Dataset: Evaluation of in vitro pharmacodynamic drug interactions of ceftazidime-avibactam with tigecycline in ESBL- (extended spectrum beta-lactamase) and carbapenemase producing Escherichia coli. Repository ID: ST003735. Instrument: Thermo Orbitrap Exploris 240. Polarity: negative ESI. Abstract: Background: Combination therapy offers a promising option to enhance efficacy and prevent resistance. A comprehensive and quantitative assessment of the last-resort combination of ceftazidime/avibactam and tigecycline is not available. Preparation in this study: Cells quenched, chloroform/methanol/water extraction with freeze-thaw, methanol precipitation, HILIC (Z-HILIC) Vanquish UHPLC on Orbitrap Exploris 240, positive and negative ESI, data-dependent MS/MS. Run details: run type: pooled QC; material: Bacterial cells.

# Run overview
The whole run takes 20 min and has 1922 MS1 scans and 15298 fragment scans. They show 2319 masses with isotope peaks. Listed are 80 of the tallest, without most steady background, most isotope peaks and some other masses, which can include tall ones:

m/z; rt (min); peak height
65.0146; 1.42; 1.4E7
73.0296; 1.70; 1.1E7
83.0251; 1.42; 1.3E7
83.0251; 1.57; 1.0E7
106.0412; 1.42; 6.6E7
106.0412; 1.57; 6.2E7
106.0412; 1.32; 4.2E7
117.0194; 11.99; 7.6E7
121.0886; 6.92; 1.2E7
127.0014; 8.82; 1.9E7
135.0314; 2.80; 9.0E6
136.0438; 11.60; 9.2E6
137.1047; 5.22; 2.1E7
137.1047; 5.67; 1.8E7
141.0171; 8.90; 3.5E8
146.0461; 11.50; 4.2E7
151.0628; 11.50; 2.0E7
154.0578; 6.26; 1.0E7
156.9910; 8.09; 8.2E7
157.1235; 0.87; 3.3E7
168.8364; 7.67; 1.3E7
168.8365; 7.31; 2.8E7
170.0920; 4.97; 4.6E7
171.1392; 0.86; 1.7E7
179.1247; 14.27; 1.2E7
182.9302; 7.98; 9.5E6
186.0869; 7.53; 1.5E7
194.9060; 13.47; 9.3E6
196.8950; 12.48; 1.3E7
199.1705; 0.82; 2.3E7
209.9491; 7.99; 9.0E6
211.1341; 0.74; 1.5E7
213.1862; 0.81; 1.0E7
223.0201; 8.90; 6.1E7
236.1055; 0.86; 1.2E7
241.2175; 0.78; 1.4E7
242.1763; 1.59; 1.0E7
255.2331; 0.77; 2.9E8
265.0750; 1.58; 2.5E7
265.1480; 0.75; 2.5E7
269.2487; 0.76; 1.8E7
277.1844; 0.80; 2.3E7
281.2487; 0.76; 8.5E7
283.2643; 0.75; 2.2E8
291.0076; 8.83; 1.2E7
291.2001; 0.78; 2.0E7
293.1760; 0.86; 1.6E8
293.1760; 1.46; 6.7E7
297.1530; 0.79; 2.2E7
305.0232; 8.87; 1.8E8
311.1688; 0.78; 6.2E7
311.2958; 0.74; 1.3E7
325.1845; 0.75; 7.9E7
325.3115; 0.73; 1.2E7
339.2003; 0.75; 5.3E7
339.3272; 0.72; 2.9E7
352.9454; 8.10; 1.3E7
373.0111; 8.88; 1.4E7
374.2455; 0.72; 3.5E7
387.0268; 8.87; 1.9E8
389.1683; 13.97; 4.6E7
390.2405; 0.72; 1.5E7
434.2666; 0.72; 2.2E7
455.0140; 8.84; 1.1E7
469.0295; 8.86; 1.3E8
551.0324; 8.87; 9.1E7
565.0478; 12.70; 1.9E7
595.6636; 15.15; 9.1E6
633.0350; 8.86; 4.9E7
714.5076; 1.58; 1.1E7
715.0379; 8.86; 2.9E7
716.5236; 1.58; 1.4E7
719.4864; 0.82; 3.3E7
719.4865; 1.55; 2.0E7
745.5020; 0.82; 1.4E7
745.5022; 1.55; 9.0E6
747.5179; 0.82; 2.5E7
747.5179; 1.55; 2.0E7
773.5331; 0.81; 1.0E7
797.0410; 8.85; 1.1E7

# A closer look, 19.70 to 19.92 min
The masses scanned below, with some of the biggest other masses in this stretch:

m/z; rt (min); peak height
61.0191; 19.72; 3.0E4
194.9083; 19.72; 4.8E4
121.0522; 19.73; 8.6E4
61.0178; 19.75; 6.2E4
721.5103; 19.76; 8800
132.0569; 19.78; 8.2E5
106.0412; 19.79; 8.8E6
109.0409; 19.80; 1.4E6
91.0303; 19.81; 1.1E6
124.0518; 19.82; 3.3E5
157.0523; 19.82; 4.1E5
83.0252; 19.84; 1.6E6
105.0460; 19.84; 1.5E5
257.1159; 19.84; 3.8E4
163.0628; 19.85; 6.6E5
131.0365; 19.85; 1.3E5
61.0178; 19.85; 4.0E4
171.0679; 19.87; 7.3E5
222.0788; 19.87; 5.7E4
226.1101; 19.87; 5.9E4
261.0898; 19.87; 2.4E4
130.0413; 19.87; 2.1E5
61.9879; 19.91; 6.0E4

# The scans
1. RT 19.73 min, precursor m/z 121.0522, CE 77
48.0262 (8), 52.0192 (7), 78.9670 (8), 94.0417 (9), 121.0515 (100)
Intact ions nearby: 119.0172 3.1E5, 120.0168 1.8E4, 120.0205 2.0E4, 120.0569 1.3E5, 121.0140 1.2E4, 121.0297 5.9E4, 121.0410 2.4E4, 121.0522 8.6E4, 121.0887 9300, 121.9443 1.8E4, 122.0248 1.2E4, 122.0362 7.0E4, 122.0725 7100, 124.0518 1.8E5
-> C5H5N4-; most likely C5H6N4 as [M-H]-. No structure assigned. The spectrum may be mixed.
Peak assignments: 52.0192 = C3H2N-; 94.0417 = C4H4N3-; 121.0515 = precursor

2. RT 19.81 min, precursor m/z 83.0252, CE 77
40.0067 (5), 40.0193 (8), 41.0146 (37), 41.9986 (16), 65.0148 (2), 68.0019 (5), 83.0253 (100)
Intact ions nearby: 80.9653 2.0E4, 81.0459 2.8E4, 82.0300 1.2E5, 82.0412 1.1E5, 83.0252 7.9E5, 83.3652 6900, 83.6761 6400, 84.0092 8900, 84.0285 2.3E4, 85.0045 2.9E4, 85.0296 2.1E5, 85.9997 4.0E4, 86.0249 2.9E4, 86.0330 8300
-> Ion formula C3H3N2O-; adduct and structure open.
Peak assignments: 40.0193 = C2H2N-; 41.9986 = CNO-; 65.0148 = C3HN2-; 68.0019 = C2N2O-•; 83.0253 = precursor

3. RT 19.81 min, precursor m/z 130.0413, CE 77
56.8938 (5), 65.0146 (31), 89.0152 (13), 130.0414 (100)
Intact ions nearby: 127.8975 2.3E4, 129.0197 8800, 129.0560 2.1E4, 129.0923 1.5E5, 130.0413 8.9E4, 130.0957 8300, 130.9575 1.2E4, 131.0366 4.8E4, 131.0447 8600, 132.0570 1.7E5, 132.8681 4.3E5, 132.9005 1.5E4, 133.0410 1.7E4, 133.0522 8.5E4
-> C7H4N3-; most likely C7H5N3 as [M-H]-. No structure assigned.
Peak assignments: 65.0146 = C3HN2-; 130.0414 = precursor
Ranked candidates for C7H5N3 [M-H]-: 2-methylprop-1-ene-1,1,3-tricarbonitrile, CC(CC#N)=C(C#N)C#N: 0.29; 2-(1,3-dihydropyrrol-2-ylidene)propanedinitrile, N#CC(C#N)=C1CC=CN1: 0.04; Cc1[nH]c(C#N)cc1C#N (in silico): 0.03; (4-iminocyclohexa-2,5-dien-1-ylidene)cyanamide, N#CN=C1C=CC(=N)C=C1: 0.03; not listed: 0.61

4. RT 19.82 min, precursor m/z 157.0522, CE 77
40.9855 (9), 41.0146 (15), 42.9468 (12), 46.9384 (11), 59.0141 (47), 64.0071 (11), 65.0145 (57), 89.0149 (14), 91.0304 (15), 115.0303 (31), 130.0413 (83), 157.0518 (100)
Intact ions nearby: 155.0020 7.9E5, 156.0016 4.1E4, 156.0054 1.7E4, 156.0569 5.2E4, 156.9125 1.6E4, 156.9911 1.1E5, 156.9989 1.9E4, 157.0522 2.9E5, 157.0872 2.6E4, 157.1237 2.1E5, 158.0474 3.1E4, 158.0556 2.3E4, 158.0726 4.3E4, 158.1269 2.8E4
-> C8H5N4-; most likely C8H6N4 as [M-H]-. No structure assigned.
Peak assignments: 64.0071 = C3N2-•; 65.0145 = C3HN2-; 91.0304 = C5H3N2-; 130.0413 = C7H4N3-; 157.0518 = precursor
Ranked candidates for C8H6N4 [M-H]-: [3-(cyanoamino)phenyl]cyanamide, N#CNc1cccc(NC#N)c1: 0.26; 1H-benzimidazol-2-ylcyanamide, N#CNc1nc2ccccc2[nH]1: 0.11; 2-amino-3H-benzimidazole-5-carbonitrile, N#Cc1ccc2nc(N)[nH]c2c1: 0.04; [2-(cyanoamino)phenyl]cyanamide, N#CNc1ccccc1NC#N: 0.04; not listed: 0.55

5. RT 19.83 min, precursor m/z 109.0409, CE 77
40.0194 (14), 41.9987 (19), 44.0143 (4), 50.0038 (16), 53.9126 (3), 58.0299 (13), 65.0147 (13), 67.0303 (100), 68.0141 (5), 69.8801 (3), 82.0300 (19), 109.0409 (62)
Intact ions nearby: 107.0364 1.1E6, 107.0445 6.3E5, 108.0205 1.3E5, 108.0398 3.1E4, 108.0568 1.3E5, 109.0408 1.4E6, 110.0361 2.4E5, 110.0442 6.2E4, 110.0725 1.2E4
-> C5H5N2O-; most likely C5H6N2O as [M-H]-. No structure assigned.
Peak assignments: 40.0194 = C2H2N-; 41.9987 = CNO-; 44.0143 = CH2NO-; 50.0038 = C3N-; 65.0147 = C3HN2-; 67.0303 = C3H3N2-; 68.0141 = C3H2NO-; 82.0300 = C4H4NO-; 109.0409 = precursor
Ranked candidates for C5H6N2O [M-H]-: N-[(Z)-2-cyanoethenyl]acetamide, CC(=O)NC=CC#N: 0.30; N-(1-cyanoethenyl)acetamide, C=C(C#N)NC(C)=O: 0.08; not listed: 0.62

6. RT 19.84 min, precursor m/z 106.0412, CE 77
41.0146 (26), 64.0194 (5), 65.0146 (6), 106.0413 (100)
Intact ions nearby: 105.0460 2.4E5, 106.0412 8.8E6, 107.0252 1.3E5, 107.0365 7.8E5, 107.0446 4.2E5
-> Ion formula C5H4N3-; adduct and structure open.
Peak assignments: 64.0194 = C4H2N-; 65.0146 = C3HN2-; 106.0413 = precursor

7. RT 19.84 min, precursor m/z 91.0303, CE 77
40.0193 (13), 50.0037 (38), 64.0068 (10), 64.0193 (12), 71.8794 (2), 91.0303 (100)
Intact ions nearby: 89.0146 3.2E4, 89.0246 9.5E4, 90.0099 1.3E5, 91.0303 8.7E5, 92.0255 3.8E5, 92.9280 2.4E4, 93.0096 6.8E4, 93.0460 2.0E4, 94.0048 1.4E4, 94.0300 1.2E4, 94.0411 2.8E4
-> Ion formula C5H3N2-; adduct and structure open.
Peak assignments: 50.0037 = C3N-; 64.0068 = C3N2-•; 64.0193 = C4H2N-; 91.0303 = precursor

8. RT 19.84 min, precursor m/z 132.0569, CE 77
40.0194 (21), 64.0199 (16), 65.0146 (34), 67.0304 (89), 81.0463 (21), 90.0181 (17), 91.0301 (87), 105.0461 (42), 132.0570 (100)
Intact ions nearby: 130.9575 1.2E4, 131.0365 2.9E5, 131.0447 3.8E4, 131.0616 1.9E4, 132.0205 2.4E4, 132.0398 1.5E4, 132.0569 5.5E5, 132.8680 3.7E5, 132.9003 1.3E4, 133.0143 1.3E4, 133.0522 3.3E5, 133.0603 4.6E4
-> Ion formula C7H6N3-; adduct and structure open.
Peak assignments: 40.0194 = C2H2N-; 64.0199 = C4H2N-; 65.0146 = C3HN2-; 67.0304 = C3H3N2-; 91.0301 = C5H3N2-; 105.0461 = C6H5N2-; 132.0570 = precursor

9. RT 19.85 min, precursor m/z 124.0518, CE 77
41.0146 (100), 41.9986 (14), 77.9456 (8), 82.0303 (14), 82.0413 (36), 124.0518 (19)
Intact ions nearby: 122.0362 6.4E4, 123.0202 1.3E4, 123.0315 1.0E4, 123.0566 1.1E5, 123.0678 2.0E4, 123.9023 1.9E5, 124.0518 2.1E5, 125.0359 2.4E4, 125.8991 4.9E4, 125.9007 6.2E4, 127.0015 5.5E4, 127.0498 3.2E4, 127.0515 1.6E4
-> C5H6N3O-; most likely C5H7N3O as [M-H]-. No structure assigned.
Peak assignments: 41.9986 = CNO-; 82.0303 = C4H4NO-; 82.0413 = C3H4N3-; 124.0518 = precursor
Ranked candidates for C5H7N3O [M-H]-: CC1=NC(=N)NC(=O)C1 (in silico): 0.06; 6-amino-2-imino-3H-pyridin-4-ol, N=C1CC(O)=CC(N)=N1: 0.04; not listed: 0.90

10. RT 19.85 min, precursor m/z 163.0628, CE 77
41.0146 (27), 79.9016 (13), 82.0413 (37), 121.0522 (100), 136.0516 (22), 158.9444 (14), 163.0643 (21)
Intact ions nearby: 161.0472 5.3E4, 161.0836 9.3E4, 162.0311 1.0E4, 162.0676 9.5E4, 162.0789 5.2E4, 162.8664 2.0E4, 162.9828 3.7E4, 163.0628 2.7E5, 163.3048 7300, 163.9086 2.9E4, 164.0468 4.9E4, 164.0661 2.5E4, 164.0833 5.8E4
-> C7H7N4O-; most likely C7H8N4O as [M-H]-. No structure assigned.
Peak assignments: 82.0413 = C3H4N3-; 121.0522 = C5H5N4-; 136.0516 = C6H6N3O-; 163.0643 = precursor
Ranked candidates for C7H8N4O [M-H]-: 2,5-dimethyl-1H-[1,2,4]triazolo[1,5-a]pyrimidin-7-one, Cc1cc(=O)n2[nH]c(C)nc2n1: 0.12; 2-amino-5-methyl-6H-pyrazolo[1,5-a]pyrimidin-7-one, CC1=Nc2cc(N)nn2C(=O)C1: 0.04; not listed: 0.84

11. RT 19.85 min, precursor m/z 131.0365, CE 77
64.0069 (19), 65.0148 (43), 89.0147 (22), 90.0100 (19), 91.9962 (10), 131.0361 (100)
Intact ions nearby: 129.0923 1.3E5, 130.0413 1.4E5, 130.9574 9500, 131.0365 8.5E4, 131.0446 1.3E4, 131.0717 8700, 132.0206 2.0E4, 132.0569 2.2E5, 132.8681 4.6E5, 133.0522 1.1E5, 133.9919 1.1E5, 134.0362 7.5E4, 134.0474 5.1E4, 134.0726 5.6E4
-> Ion formula C6H3N4-; adduct and structure open.
Peak assignments: 64.0069 = C3N2-•; 65.0148 = C3HN2-; 90.0100 = C4N3-; 131.0361 = precursor

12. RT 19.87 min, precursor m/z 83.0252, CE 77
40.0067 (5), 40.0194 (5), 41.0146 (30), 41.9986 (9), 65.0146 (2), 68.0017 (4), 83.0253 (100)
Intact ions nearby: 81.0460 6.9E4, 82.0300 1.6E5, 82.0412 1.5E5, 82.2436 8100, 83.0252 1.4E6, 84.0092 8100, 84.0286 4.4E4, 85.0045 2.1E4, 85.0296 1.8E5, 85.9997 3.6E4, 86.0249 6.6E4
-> C3H3N2O-; most likely C3H4N2O as [M-H]-. No structure assigned.
Peak assignments: 40.0194 = C2H2N-; 41.9986 = CNO-; 65.0146 = C3HN2-; 68.0017 = C2N2O-•; 83.0253 = precursor
Ranked candidates for C3H4N2O [M-H]-: N-cyanoacetamide, CC(=O)NC#N: 0.31; not listed: 0.69

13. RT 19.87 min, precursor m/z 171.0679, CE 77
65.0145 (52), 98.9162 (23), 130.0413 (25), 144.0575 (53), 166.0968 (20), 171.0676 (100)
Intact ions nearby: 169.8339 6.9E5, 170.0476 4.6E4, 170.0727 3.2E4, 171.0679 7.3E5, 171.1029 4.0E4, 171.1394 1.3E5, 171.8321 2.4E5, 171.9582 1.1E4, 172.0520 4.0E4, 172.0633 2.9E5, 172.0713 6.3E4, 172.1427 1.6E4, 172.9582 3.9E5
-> C9H7N4-; most likely C9H8N4 as [M-H]-. No structure assigned.
Peak assignments: 65.0145 = C3HN2-; 130.0413 = C7H4N3-; 144.0575 = C8H6N3-; 171.0676 = precursor
Ranked candidates for C9H8N4 [M-H]-: C=C1CC(C)=NC(C#N)=C(C#N)N1: 0.06; 5,7-dimethyl-6H-1,4-diazepine-2,3-dicarbonitrile, CC1=NC(C#N)=C(C#N)N=C(C)C1: 0.04; 2-[1-(cyanomethyl)pyrrolidin-2-ylidene]propanedinitrile, N#CCN1CCCC1=C(C#N)C#N: 0.03; not listed: 0.87

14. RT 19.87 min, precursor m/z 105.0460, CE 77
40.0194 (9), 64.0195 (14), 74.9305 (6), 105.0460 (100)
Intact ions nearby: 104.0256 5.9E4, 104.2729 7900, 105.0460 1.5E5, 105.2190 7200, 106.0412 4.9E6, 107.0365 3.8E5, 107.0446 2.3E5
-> Ion formula C6H5N2-; adduct and structure open.
Peak assignments: 40.0194 = C2H2N-; 64.0195 = C4H2N-; 105.0460 = precursor

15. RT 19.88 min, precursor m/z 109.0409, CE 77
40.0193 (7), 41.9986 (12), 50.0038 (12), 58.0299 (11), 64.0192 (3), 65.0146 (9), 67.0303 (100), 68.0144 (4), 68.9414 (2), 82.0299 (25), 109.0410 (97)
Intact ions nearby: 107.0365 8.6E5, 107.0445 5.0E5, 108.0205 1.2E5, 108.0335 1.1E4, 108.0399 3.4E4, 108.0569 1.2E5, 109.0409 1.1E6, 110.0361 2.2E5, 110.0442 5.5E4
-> C5H5N2O-; most likely C5H6N2O as [M-H]-. No structure assigned.
Peak assignments: 40.0193 = C2H2N-; 41.9986 = CNO-; 50.0038 = C3N-; 65.0146 = C3HN2-; 67.0303 = C3H3N2-; 82.0299 = C4H4NO-; 109.0410 = precursor
Ranked candidates for C5H6N2O [M-H]-: N-[(Z)-2-cyanoethenyl]acetamide, CC(=O)NC=CC#N: 0.30; N-(1-cyanoethenyl)acetamide, C=C(C#N)NC(C)=O: 0.08; not listed: 0.62

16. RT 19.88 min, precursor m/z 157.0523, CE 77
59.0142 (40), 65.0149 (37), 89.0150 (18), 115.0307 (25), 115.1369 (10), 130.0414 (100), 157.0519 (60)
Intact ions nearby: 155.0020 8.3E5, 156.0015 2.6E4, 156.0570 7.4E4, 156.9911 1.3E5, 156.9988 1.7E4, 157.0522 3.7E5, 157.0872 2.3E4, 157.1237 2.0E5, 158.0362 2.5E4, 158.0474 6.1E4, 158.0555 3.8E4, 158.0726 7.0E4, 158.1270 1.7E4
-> C8H5N4-; most likely C8H6N4 as [M-H]-. No structure assigned.
Peak assignments: 65.0149 = C3HN2-; 130.0414 = C7H4N3-; 157.0519 = precursor
Ranked candidates for C8H6N4 [M-H]-: [3-(cyanoamino)phenyl]cyanamide, N#CNc1cccc(NC#N)c1: 0.06; [2-(cyanoamino)phenyl]cyanamide, N#CNc1ccccc1NC#N: 0.06; quinoxaline-2,3-diimine, N=C1N=c2ccccc2=NC1=N: 0.05; [4-(cyanoamino)phenyl]cyanamide, N#CNc1ccc(NC#N)cc1: 0.04; not listed: 0.79

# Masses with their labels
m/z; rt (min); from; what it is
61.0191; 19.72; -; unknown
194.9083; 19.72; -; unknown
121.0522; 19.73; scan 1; probably C5H6N4 [M-H]- (the spectrum may be mixed)
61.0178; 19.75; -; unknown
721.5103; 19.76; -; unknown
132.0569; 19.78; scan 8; C7H6N3-
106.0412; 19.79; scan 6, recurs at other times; C5H4N3- (perhaps background, or a peak's tail)
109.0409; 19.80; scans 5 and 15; probably C5H6N2O [M-H]-
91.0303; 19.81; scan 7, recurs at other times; C5H3N2- (perhaps background, or a peak's tail)
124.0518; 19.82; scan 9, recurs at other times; probably C5H7N3O [M-H]- (perhaps background, or a peak's tail)
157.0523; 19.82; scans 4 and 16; probably C8H6N4 [M-H]-
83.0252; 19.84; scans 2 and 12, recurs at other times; probably C3H4N2O [M-H]- (perhaps background, or a peak's tail)
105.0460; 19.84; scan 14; C6H5N2-
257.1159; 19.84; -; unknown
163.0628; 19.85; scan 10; probably C7H8N4O [M-H]-
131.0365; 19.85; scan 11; C6H3N4-
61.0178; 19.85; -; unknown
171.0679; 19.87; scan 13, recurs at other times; probably C9H8N4 [M-H]- (perhaps background, or a peak's tail)
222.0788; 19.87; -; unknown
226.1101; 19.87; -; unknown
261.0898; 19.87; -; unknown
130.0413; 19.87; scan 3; probably C7H5N3 [M-H]-
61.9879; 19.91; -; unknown